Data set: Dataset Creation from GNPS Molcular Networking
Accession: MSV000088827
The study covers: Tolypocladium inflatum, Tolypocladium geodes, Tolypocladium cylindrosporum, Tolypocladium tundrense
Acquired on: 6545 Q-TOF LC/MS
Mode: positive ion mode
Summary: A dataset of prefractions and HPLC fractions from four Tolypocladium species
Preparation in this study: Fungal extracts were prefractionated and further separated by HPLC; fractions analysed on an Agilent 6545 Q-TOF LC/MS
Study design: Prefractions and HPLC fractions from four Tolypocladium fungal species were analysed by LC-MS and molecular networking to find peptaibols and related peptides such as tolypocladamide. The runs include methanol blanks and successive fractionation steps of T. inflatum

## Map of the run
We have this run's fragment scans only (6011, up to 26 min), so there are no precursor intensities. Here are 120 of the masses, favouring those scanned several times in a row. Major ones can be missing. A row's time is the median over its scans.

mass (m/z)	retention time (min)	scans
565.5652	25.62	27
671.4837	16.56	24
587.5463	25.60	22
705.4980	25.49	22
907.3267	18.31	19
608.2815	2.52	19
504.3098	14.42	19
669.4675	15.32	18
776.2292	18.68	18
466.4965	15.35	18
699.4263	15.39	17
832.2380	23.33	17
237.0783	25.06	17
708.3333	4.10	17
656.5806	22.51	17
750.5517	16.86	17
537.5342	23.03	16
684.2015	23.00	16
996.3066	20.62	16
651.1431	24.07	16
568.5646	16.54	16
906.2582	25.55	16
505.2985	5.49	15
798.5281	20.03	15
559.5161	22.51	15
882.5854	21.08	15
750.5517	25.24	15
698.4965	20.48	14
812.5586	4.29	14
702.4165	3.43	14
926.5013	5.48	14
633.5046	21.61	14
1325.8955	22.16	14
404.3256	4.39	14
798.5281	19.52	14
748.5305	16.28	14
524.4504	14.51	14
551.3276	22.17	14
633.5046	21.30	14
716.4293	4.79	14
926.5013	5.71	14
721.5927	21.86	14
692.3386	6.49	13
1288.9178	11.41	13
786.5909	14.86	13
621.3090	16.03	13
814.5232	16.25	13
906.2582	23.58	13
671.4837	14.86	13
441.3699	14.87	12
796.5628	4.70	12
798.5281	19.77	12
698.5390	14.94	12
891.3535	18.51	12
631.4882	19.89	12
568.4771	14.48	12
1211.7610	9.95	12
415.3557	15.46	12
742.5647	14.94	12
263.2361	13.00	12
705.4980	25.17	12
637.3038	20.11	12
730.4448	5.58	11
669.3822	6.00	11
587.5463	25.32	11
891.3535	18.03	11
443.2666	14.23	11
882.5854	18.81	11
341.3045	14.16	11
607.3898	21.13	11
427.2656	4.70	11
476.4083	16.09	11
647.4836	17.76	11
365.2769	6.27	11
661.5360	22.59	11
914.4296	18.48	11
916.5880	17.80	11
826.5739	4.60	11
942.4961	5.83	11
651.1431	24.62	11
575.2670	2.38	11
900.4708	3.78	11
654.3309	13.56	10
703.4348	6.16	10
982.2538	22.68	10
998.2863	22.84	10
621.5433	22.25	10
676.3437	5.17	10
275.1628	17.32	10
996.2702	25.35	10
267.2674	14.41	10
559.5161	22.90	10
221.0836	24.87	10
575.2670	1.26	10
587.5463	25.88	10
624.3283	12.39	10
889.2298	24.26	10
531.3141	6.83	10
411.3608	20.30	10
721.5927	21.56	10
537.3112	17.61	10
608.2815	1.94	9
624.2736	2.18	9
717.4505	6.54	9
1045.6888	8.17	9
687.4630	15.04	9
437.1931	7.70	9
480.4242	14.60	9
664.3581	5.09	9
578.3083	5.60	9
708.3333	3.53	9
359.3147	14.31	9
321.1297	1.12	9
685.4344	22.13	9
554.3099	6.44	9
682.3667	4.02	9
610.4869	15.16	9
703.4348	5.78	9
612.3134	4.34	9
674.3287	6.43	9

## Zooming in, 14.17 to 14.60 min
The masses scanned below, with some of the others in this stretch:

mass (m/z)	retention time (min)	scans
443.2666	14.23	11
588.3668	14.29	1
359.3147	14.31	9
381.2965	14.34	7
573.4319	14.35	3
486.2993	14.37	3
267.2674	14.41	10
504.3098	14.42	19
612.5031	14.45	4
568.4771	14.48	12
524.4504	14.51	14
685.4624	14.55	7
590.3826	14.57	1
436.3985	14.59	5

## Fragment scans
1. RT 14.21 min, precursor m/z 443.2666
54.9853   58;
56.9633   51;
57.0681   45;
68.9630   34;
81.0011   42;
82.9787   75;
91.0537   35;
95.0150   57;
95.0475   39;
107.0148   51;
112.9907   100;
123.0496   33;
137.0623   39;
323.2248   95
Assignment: By mass alone: 91.0537 C7H7+. Commonly read as 91.0537 (benzyl or tropylium), though other structures fit. No confident formula. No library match.

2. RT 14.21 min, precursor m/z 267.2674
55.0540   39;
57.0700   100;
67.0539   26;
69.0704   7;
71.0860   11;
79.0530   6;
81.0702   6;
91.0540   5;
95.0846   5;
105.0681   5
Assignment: The ion is C18H35O+. Confidence 1.00.
Peaks:
- m/z 95.0846 C7H11+
- m/z 81.0702 C6H9+
- m/z 71.0860 C5H11+
- m/z 69.0704 C5H9+
- m/z 67.0539 C5H7+
- m/z 57.0700 C4H9+
- m/z 55.0540 C4H7+

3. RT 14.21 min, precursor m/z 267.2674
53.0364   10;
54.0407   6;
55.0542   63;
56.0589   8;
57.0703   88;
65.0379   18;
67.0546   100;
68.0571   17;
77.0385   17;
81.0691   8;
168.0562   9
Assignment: The ion is C18H35O+. Confidence 1.00.
Peaks:
- m/z 81.0691 C6H9+
- m/z 67.0546 C5H7+
- m/z 65.0379 C5H5+
- m/z 57.0703 C4H9+
- m/z 55.0542 C4H7+

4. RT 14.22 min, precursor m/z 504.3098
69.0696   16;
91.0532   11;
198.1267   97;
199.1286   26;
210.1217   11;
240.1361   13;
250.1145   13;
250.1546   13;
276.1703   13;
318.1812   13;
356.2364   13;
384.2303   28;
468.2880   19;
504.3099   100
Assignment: Best ion formula, uncertain: C32H42NO4+. A better scan would help confirm this. Confidence 0.70.
Peaks:
- m/z 504.3099 C32H42NO4+ (precursor)
- m/z 468.2880 C32H38NO2+ (2 H2O lost)
- m/z 384.2303 C27H30NO+
- m/z 356.2364 C26H30N+
- m/z 318.1812 C19H26O4+•
- m/z 276.1703 C17H24O3+•
- m/z 250.1546 C15H22O3+•
- m/z 240.1361 C13H20O4+•
- m/z 198.1267 C14H16N+
- m/z 91.0532 C7H7+
- m/z 69.0696 C5H9+

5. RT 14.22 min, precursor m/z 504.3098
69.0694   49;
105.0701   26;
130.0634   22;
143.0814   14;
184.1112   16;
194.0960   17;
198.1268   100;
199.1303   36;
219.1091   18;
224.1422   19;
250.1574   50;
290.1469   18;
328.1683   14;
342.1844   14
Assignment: Best ion formula, uncertain: C32H42NO4+. Confidence 0.57.
Candidates, with the chance of each:
- Sulpinine A, C=CC(C)(C)c1ccc2c3c([nH]c2c1)C1(C)C(CCC2(O)C45OC4C(O)C(C(=C)C)OC5CCC12C)C3 as [M+H]+, p=13%
- Terpendole J, CC(C)=CCOC(C)(C)C1OC2CCC3(C)C4(C)c5[nH]c6ccccc6c5CC4CCC3(O)C23OC3C1O as [M+H-H2O]+, p=5%
- 9-prenylpaxilline, CC(C)=CCc1ccc2[nH]c3c(c2c1)CC1CCC2(O)C4=CC(=O)C(C(C)(C)O)OC4CCC2(C)C31C as [M+H]+, p=3%
- something else, p=79%
Peaks:
- m/z 342.1844 C24H24NO+
- m/z 328.1683 C23H22NO+
- m/z 250.1574 C18H20N+
- m/z 224.1422 C16H18N+
- m/z 198.1268 C14H16N+
- m/z 194.0960 C14H12N+
- m/z 184.1112 C13H14N+
- m/z 105.0701 C8H9+
- m/z 69.0694 C5H9+

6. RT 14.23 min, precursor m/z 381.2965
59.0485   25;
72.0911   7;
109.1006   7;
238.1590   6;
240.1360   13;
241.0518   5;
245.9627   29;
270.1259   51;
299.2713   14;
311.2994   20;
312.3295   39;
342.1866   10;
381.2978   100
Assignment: Best ion formula, uncertain: C21H42NaO4+. A better scan would help confirm this. Some main peaks are unassigned, so the spectrum may be mixed.

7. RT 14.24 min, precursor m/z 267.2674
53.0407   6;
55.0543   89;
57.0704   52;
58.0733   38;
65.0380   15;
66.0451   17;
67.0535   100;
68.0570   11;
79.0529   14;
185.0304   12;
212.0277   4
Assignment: The ion is C18H35O+. Confidence 1.00.
Peaks:
- m/z 67.0535 C5H7+
- m/z 65.0380 C5H5+
- m/z 57.0704 C4H9+
- m/z 55.0543 C4H7+

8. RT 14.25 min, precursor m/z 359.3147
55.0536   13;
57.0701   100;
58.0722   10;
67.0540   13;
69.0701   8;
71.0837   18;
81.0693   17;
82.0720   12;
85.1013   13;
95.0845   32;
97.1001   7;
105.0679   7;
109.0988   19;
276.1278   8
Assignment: Lipid MG 18:0 (C21H42O4, [M+H]+); chains and positions are not fixed. Confidence 0.91.
Peaks:
- m/z 97.1001 C7H13+
- m/z 95.0845 C7H11+
- m/z 85.1013 C6H13+
- m/z 81.0693 C6H9+
- m/z 69.0701 C5H9+
- m/z 67.0540 C5H7+
- m/z 57.0701 C4H9+
- m/z 55.0536 C4H7+

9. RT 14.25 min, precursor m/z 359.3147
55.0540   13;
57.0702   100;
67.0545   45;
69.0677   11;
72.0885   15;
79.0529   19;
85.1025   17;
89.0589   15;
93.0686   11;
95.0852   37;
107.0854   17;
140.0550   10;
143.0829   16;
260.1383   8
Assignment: A weak lead: MG 18:0, C21H42O4, [M+H]+. Confidence 0.56.
Peaks:
- m/z 107.0854 C8H11+
- m/z 95.0852 C7H11+
- m/z 67.0545 C5H7+
- m/z 57.0702 C4H9+
- m/z 55.0540 C4H7+

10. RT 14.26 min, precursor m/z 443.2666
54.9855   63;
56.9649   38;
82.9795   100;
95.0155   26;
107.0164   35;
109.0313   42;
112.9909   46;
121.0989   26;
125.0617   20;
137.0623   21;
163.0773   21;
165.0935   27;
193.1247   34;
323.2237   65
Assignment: No confident formula. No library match.

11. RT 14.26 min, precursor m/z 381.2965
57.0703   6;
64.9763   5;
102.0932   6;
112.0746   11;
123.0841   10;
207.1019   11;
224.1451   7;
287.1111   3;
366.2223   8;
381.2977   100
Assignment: Comes out with scan 8, and together they fit one molecule, C21H42O4, as [M+H]+ there and [M+Na]+ here. The ion is then C21H42NaO4+.

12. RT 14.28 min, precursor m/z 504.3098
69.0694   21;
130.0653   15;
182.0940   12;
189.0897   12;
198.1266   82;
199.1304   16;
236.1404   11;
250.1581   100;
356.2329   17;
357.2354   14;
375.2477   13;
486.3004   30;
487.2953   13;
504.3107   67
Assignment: Best ion formula, uncertain: C32H42NO4+. A better scan would help confirm this. Confidence 0.70.
Peaks:
- m/z 504.3107 C32H42NO4+ (precursor)
- m/z 486.3004 C32H40NO3+ (H2O lost)
- m/z 356.2329 C23H32O3+•
- m/z 250.1581 C18H20N+
- m/z 236.1404 C14H20O3+•
- m/z 198.1266 C14H16N+
- m/z 189.0897 C12H13O2+
- m/z 182.0940 C10H14O3+•
- m/z 130.0653 C9H8N+
- m/z 69.0694 C5H9+

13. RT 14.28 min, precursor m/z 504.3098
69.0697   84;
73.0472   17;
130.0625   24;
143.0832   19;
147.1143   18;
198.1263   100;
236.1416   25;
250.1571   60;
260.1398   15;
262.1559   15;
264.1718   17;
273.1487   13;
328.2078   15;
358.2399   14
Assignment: Best ion formula, uncertain: C32H42NO4+. Confidence 0.57.
Candidates, with the chance of each:
- Sulpinine A, C=CC(C)(C)c1ccc2c3c([nH]c2c1)C1(C)C(CCC2(O)C45OC4C(O)C(C(=C)C)OC5CCC12C)C3 as [M+H]+, p=29%
- Terpendole J, CC(C)=CCOC(C)(C)C1OC2CCC3(C)C4(C)c5[nH]c6ccccc6c5CC4CCC3(O)C23OC3C1O as [M+H-H2O]+, p=3%
- something else, p=68%
Peaks:
- m/z 273.1487 C17H21O3+
- m/z 264.1718 C16H24O3+•
- m/z 262.1559 C16H22O3+•
- m/z 260.1398 C16H20O3+•
- m/z 250.1571 C18H20N+
- m/z 236.1416 C17H18N+
- m/z 198.1263 C14H16N+
- m/z 69.0697 C5H9+

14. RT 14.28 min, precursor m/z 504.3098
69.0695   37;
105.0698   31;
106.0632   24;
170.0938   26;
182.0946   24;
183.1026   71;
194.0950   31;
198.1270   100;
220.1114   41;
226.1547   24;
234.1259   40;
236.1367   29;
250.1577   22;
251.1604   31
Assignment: Best ion formula, uncertain: C32H42NO4+. Confidence 0.57.
Candidates for C32H41NO4 [M+H]+, with the chance of each:
- Sulpinine A, C=CC(C)(C)c1ccc2c3c([nH]c2c1)C1(C)C(CCC2(O)C45OC4C(O)C(C(=C)C)OC5CCC12C)C3, p=35%
- something else, p=65%
Peaks:
- m/z 250.1577 C18H20N+
- m/z 234.1259 C17H16N+
- m/z 220.1114 C16H14N+
- m/z 198.1270 C14H16N+
- m/z 194.0950 C14H12N+
- m/z 182.0946 C10H14O3+•
- m/z 105.0698 C8H9+
- m/z 69.0695 C5H9+

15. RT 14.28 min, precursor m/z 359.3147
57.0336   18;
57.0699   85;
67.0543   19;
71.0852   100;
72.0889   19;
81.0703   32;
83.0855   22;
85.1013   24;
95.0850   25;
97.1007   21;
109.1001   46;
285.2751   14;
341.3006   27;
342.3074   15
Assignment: Lipid MG 18:0 (C21H42O4, [M+H]+), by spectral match. Branching and the place of the chain on the backbone are not determined.
Peaks:
- m/z 109.1001 C8H13+
- m/z 97.1007 C7H13+
- m/z 95.0850 C7H11+
- m/z 85.1013 C6H13+
- m/z 83.0855 C6H11+
- m/z 81.0703 C6H9+
- m/z 71.0852 C5H11+
- m/z 67.0543 C5H7+
- m/z 57.0699 C4H9+
- m/z 57.0336 C3H5O+

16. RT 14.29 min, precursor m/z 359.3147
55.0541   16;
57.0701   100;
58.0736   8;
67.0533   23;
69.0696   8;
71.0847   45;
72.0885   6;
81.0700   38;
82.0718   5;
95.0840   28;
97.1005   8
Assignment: Tentative: MG 18:0 (C21H42O4, [M+H]+).
Peaks:
- m/z 97.1005 C7H13+
- m/z 81.0700 C6H9+
- m/z 71.0847 C5H11+
- m/z 69.0696 C5H9+
- m/z 67.0533 C5H7+
- m/z 57.0701 C4H9+
- m/z 55.0541 C4H7+

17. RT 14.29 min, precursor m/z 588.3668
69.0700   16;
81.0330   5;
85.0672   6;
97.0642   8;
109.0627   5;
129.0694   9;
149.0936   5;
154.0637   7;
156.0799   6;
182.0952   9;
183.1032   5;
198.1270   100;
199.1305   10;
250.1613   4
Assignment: Best ion formula, uncertain: C37H50NO5+. Confidence 0.64.
Candidates for C37H49NO5 [M+H]+, with the chance of each:
- terpendole L, CC(C)=CCc1cccc2[nH]c3c(c12)CC1CCC2(O)C45OC4C4OC(C=C(C)C)OC(C)(C)C4OC5CCC2(C)C31C, p=38%
- Tolypocladin L, CC(C)=CCc1ccc2c3c([nH]c2c1)C1(C)C(CCC2(O)C45OC4C4OC(C=C(C)C)OC(C)(C)C4OC5CCC12C)C3, p=16%
- something else, p=46%
Peaks:
- m/z 198.1270 C14H16N+
- m/z 182.0952 C13H12N+
- m/z 156.0799 C11H10N+
- m/z 129.0694 C10H9+
- m/z 97.0642 C6H9O+
- m/z 81.0330 C5H5O+
- m/z 69.0700 C5H9+

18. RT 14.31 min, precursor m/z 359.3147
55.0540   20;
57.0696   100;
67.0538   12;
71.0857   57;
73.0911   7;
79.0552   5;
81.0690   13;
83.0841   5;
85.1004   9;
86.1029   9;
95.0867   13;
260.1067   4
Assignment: Tentative: MG 18:0 (C21H42O4, [M+H]+). Branching and the place of the chain on the backbone are not determined.
Peaks:
- m/z 85.1004 C6H13+
- m/z 81.0690 C6H9+
- m/z 71.0857 C5H11+
- m/z 67.0538 C5H7+
- m/z 57.0696 C4H9+
- m/z 55.0540 C4H7+

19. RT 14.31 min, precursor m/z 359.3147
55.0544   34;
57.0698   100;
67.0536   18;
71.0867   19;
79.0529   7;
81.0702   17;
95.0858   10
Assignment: C21H42O4, [M+H]+: MG 18:0 or an isomer (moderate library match).
Peaks:
- m/z 95.0858 C7H11+
- m/z 81.0702 C6H9+
- m/z 67.0536 C5H7+
- m/z 57.0698 C4H9+
- m/z 55.0544 C4H7+

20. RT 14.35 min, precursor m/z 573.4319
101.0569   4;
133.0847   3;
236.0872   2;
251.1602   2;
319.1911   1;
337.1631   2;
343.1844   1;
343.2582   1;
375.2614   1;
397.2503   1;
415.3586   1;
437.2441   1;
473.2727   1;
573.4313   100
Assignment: The ion is C30H62NaO8+. Another ion of the same compound would help confirm this.

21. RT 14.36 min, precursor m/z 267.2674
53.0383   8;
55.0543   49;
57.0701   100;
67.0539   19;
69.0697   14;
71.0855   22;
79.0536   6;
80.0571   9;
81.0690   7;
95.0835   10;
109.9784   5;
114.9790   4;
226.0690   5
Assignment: The ion is C18H35O+. Confidence 1.00.
Peaks:
- m/z 81.0690 C6H9+
- m/z 79.0536 C6H7+
- m/z 71.0855 C5H11+
- m/z 69.0697 C5H9+
- m/z 67.0539 C5H7+
- m/z 57.0701 C4H9+
- m/z 55.0543 C4H7+
- m/z 53.0383 C4H5+

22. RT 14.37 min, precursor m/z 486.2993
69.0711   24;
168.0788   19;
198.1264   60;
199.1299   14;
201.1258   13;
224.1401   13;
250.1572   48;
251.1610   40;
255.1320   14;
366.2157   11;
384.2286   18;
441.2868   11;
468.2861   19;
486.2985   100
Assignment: Candidate ion formulas, none certain: C24H44N3O5S+, score 0.38. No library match.

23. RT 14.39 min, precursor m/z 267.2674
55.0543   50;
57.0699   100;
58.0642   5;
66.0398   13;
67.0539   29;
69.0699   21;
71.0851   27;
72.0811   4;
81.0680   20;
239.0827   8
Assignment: The ion is C18H35O+. Confidence 1.00.
Peaks:
- m/z 71.0851 C5H11+
- m/z 69.0699 C5H9+
- m/z 67.0539 C5H7+
- m/z 57.0699 C4H9+
- m/z 55.0543 C4H7+

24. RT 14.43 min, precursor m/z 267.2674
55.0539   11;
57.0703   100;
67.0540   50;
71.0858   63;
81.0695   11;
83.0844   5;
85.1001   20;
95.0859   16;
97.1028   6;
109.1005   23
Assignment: The ion is C18H35O+. Confidence 1.00.
Peaks:
- m/z 109.1005 C8H13+
- m/z 95.0859 C7H11+
- m/z 85.1001 C6H13+
- m/z 81.0695 C6H9+
- m/z 71.0858 C5H11+
- m/z 67.0540 C5H7+
- m/z 57.0703 C4H9+
- m/z 55.0539 C4H7+

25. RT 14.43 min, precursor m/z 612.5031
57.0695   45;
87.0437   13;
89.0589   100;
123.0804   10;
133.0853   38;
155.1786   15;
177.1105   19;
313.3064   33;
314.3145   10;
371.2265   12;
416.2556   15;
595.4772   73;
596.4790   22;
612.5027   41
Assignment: Ion C32H70NO9+, likely [M+NH4]+ of C32H66O9; structure open. Confidence 0.90.
Candidates for C32H66O9 [M+NH4]+, with the chance of each:
- CCCCCCCCCCCCCCCCOCCOCCOCCOCCOCCOCCOCCOCCO, p=53%
- something else, p=47%
Peaks:
- m/z 612.5027 C32H70NO9+ (precursor)
- m/z 595.4772 C32H67O9+ (NH3 lost)
- m/z 371.2265 C16H35O9+
- m/z 155.1786 C11H23+
- m/z 123.0804 C8H11O+
- m/z 87.0437 C4H7O2+
- m/z 57.0695 C4H9+

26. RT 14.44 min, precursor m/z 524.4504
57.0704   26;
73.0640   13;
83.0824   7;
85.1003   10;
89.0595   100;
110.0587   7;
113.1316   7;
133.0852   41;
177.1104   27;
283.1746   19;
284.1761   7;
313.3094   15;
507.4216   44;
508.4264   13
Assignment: Ion C28H62NO7+, likely [M+NH4]+ of C28H58O7; structure open. Confidence 0.95.
Candidates for C28H58O7 [M+NH4]+, with the chance of each:
- CCCCCCCCCCCCCCCCOCCOCCOCCOCCOCCOCCO, p=49%
- something else, p=51%
Peaks:
- m/z 507.4216 C28H59O7+ (NH3 lost)
- m/z 283.1746 C12H27O7+
- m/z 113.1316 C8H17+
- m/z 85.1003 C6H13+
- m/z 73.0640 C4H9O+
- m/z 57.0704 C4H9+

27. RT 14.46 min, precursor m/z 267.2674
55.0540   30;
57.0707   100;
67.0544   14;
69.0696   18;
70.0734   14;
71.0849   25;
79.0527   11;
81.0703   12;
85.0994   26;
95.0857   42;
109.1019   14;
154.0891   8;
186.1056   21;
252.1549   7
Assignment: The ion is C18H35O+. Confidence 1.00.
Peaks:
- m/z 109.1019 C8H13+
- m/z 95.0857 C7H11+
- m/z 81.0703 C6H9+
- m/z 71.0849 C5H11+
- m/z 69.0696 C5H9+
- m/z 67.0544 C5H7+
- m/z 57.0707 C4H9+
- m/z 55.0540 C4H7+

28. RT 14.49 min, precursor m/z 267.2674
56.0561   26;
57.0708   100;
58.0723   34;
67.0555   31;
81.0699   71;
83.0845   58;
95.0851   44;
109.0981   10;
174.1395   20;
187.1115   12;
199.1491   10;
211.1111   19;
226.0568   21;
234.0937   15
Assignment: The ion is C18H35O+. Confidence 0.99.
Peaks:
- m/z 95.0851 C7H11+
- m/z 83.0845 C6H11+
- m/z 81.0699 C6H9+
- m/z 57.0708 C4H9+

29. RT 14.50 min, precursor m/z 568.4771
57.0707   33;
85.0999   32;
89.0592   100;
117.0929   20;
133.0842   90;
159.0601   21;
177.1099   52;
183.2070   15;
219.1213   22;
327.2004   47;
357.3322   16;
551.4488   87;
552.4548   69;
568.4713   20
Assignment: Tentatively CCCCCCCCCCCCCCCCOCCOCCOCCOCCOCCOCCOCCO or a related isomer (C30H62O8, [M+NH4]+).

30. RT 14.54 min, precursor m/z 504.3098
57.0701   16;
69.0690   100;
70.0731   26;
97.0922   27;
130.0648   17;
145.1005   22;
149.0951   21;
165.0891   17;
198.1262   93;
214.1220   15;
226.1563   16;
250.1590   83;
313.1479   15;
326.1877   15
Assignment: By mass alone: 145.1005 C11H13+, 130.0648 C9H8N+, 69.0690 C5H9+, 57.0701 C4H9+. Commonly read as 130.0648 (indole methylene), though other structures fit. No confident formula. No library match.

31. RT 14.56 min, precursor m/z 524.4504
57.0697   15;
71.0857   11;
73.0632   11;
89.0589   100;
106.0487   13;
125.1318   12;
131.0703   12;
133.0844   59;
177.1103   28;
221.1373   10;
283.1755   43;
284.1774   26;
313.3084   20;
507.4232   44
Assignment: Ion C28H62NO7+, likely [M+NH4]+ of C28H58O7; structure open. Confidence 0.93. Likely class: Organooxygen compounds.
Candidates for C28H58O7 [M+NH4]+, with the chance of each:
- CCCCCCCCCCCCCCCCOCCOCCOCCOCCOCCOCCO, p=49%
- something else, p=51%
Peaks:
- m/z 507.4232 C28H59O7+ (NH3 lost)
- m/z 283.1755 C12H27O7+
- m/z 131.0703 C6H11O3+
- m/z 125.1318 C9H17+
- m/z 71.0857 C5H11+
- m/z 57.0697 C4H9+

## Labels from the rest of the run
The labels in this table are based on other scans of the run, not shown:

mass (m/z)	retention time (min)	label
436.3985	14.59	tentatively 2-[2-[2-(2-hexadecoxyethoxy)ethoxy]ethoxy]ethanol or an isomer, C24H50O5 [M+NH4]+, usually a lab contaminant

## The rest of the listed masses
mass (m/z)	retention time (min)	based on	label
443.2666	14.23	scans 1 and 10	not assigned
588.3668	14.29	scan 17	tentatively C37H50NO5+
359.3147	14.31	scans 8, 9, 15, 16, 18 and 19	MG 18:0, C21H42O4 [M+H]+
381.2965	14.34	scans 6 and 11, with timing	probably [M+Na]+ of the molecule that gives 359.3147 (MG 18:0)
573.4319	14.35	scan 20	probably C30H62NaO8+
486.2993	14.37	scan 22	not assigned
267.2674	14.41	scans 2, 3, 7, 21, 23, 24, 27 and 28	C18H35O+
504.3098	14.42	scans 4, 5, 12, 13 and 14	tentatively C32H42NO4+
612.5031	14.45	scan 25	probably C32H66O9 [M+NH4]+, in a PEG-type series, so probably a contaminant
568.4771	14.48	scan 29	tentatively CCCCCCCCCCCCCCCCOCCOCCOCCOCCOCCOCCOCCO or an isomer, C30H62O8 [M+NH4]+, usually a lab contaminant
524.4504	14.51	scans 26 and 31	probably C28H58O7 [M+NH4]+, in a PEG-type series, so probably a contaminant
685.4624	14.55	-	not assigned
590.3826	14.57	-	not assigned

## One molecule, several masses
- At 14.31 min, 2 masses probably come from one molecule, MG 18:0 (C21H42O4): 359.3147 [M+H]+ and 381.2965 [M+Na]+.